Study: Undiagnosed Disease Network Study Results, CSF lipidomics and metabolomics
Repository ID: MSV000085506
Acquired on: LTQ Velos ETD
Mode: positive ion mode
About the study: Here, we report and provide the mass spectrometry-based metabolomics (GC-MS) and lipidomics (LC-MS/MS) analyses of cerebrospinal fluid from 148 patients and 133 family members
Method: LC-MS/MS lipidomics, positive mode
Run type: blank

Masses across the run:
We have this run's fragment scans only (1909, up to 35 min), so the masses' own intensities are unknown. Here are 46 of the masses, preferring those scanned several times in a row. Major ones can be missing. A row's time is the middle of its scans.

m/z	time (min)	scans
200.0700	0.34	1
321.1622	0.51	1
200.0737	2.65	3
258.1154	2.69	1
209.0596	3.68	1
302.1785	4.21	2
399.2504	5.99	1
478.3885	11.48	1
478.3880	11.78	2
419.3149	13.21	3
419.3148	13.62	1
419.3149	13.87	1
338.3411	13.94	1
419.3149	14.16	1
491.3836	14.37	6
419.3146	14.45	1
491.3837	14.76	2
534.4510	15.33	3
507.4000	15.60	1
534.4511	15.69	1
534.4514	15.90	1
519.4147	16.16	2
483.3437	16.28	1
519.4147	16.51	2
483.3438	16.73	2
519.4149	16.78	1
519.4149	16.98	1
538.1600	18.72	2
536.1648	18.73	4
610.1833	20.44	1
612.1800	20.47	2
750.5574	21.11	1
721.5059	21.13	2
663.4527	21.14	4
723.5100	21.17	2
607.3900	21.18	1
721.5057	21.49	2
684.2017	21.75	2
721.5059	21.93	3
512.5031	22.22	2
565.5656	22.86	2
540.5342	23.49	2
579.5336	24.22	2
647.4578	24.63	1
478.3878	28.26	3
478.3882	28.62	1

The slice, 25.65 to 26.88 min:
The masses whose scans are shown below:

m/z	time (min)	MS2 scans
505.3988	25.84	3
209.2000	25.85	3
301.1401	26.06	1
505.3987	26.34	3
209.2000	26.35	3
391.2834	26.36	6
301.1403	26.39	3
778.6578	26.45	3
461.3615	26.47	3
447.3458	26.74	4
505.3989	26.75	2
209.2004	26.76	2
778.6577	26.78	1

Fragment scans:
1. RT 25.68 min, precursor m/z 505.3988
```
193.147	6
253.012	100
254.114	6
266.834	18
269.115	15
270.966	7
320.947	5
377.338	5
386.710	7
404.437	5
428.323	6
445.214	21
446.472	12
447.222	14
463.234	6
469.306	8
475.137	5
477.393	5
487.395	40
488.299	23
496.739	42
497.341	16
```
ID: Tentative composition C30H53N2O4+. This scan alone may not settle the call.

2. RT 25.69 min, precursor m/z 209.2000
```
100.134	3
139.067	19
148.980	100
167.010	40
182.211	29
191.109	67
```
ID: Composition C13H25N2+; not identified further. This scan alone may not settle the call. Much of the strong signal is not assigned to this ion.

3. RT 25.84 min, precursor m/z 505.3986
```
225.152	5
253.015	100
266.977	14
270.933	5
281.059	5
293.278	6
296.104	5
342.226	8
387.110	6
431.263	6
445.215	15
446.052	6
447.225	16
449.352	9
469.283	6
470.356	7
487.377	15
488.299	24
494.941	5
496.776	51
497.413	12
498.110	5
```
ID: Tentative composition C30H53N2O4+. This scan alone may not settle the call.

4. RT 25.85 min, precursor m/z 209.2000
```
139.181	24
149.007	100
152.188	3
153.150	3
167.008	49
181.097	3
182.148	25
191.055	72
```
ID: Tentative composition C13H25N2+. This scan alone may not settle the call. Much of the strong signal is not assigned to this ion.

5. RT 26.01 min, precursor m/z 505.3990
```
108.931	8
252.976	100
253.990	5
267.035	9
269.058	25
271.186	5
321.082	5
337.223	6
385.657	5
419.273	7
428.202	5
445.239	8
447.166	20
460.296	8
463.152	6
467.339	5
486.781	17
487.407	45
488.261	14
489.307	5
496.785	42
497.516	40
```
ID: Tentative composition C30H53N2O4+. This scan alone may not settle the call. Much of the strong signal is not assigned to this ion.

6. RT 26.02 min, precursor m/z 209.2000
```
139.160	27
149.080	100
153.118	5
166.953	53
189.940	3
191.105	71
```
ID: Tentative composition C13H25N2+. This scan alone may not settle the call. Much of the strong signal is not assigned to this ion.

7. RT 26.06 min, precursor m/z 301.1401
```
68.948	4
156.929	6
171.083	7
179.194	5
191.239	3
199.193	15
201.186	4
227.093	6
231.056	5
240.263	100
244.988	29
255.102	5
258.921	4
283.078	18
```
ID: Composition C16H22NaO4+; not identified further. This ion alone may not settle the call.

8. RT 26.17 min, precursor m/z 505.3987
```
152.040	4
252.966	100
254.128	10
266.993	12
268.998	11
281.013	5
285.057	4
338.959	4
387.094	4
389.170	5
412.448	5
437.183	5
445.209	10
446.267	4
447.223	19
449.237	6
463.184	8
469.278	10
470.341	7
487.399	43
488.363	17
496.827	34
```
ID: Tentative composition C30H53N2O4+. This scan alone may not settle the call.

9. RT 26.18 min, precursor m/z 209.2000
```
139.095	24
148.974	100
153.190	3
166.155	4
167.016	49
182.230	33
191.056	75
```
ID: Composition C13H25N2+; not identified further. This scan alone may not settle the call. Much of the strong signal is not assigned to this ion.

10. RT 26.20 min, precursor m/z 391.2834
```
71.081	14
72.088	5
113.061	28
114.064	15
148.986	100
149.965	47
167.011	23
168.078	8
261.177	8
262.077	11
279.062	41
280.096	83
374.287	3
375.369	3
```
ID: Tentative composition C24H39O4+. This scan alone may not settle the call. Much of the strong signal is not assigned to this ion.

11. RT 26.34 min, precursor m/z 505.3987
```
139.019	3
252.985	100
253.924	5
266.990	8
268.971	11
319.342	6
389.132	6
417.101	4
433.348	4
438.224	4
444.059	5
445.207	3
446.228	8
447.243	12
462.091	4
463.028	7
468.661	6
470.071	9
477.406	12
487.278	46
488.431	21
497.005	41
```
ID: Tentative composition C30H53N2O4+. This scan alone may not settle the call. Much of the strong signal is not assigned to this ion.

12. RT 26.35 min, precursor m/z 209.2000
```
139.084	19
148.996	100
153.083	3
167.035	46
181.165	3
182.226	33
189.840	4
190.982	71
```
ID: Composition C13H25N2+; not identified further. This scan alone may not settle the call. Much of the strong signal is not assigned to this ion.

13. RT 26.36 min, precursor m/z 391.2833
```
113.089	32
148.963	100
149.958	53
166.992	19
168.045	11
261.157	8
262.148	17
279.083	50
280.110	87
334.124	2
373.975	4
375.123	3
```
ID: Tentative composition C24H39O4+. This scan alone may not settle the call. Much of the strong signal is not assigned to this ion.

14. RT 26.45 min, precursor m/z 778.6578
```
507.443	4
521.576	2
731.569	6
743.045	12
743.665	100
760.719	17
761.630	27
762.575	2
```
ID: Tentative composition C47H88NO7+. This scan alone may not settle the call. Much of the strong signal is not assigned to this ion.

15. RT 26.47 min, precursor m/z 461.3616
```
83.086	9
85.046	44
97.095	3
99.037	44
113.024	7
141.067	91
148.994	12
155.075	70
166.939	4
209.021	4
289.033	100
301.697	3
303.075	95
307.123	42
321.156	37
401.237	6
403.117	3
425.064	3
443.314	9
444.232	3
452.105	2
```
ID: Tentative composition C29H49O4+. This scan alone may not settle the call. Much of the strong signal is not assigned to this ion.

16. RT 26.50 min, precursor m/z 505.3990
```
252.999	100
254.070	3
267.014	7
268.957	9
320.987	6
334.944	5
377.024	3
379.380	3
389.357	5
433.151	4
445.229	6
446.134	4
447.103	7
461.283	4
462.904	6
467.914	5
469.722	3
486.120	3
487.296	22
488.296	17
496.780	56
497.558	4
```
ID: Tentative composition C30H53N2O4+. This scan alone may not settle the call. Much of the strong signal is not assigned to this ion.

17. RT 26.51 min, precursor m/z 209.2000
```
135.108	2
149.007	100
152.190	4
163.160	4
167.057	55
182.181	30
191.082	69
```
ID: Tentative composition C13H25N2+. This scan alone may not settle the call. Much of the strong signal is not assigned to this ion.

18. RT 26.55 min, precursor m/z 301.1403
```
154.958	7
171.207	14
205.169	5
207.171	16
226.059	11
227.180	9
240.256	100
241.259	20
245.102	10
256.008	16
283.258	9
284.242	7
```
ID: Composition C16H22NaO4+; not identified further. This ion alone may not settle the call.

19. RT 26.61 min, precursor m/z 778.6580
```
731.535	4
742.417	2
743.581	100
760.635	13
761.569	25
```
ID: Tentative composition C47H88NO7+. This scan alone may not settle the call. Much of the strong signal is not assigned to this ion.

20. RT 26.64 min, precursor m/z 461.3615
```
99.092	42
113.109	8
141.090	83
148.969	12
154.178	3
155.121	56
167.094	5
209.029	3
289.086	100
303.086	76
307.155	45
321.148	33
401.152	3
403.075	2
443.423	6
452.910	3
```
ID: Tentative composition C29H49O4+. This scan alone may not settle the call. Much of the strong signal is not assigned to this ion.

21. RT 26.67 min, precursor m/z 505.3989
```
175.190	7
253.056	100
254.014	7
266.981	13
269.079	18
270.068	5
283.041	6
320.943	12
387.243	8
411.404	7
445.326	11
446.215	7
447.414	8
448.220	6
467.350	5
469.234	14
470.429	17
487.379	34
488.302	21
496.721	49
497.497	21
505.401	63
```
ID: Tentative composition C30H53N2O4+. This scan alone may not settle the call. Much of the strong signal is not assigned to this ion.

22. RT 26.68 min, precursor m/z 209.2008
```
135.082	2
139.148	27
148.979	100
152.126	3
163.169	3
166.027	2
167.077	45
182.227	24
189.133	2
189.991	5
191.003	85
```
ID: Tentative composition C13H25N2+. This scan alone may not settle the call. Much of the strong signal is not assigned to this ion.

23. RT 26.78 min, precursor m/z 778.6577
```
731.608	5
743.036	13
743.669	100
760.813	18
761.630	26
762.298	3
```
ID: Tentative composition C47H88NO7+. This scan alone may not settle the call. Much of the strong signal is not assigned to this ion.

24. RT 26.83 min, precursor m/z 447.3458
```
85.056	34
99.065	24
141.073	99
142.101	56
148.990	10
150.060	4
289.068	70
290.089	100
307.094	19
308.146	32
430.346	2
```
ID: Tentative composition C28H47O4+. This scan alone may not settle the call. Much of the strong signal is not assigned to this ion.

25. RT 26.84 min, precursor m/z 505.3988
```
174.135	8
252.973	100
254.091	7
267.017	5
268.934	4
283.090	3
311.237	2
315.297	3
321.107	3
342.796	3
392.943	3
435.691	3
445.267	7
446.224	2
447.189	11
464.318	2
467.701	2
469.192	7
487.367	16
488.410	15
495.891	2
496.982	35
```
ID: Tentative composition C30H53N2O4+. This scan alone may not settle the call. Much of the strong signal is not assigned to this ion.

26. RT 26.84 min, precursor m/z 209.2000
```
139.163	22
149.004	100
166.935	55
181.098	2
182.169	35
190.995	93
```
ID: Composition C13H25N2+; not identified further. This scan alone may not settle the call. Much of the strong signal is not assigned to this ion.

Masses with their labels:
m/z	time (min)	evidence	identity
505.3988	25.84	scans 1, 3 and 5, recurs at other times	tentatively C30H53N2O4+ (perhaps background, or a peak's tail)
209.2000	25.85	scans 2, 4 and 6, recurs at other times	probably C13H25N2+ (the spectrum may be mixed) (perhaps background, or a peak's tail)
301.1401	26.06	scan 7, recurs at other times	probably C16H22NaO4+ (perhaps background, or a peak's tail)
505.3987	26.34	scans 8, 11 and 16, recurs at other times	tentatively C30H53N2O4+ (perhaps background, or a peak's tail)
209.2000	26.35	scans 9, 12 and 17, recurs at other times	probably C13H25N2+ (the spectrum may be mixed) (perhaps background, or a peak's tail)
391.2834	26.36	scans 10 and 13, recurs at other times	tentatively C24H39O4+ (the spectrum may be mixed) (perhaps background, or a peak's tail)
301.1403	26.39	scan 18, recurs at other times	probably C16H22NaO4+ (perhaps background, or a peak's tail)
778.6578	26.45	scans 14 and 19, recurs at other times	tentatively C47H88NO7+ (the spectrum may be mixed) (perhaps background, or a peak's tail)
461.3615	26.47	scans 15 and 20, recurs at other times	tentatively C29H49O4+ (the spectrum may be mixed) (perhaps background, or a peak's tail)
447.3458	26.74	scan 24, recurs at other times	tentatively C28H47O4+ (the spectrum may be mixed) (perhaps background, or a peak's tail)
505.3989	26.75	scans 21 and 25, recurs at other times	tentatively C30H53N2O4+ (the spectrum may be mixed) (perhaps background, or a peak's tail)
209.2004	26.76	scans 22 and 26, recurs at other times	tentatively C13H25N2+ (the spectrum may be mixed) (perhaps background, or a peak's tail)
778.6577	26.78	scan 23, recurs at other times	tentatively C47H88NO7+ (the spectrum may be mixed) (perhaps background, or a peak's tail)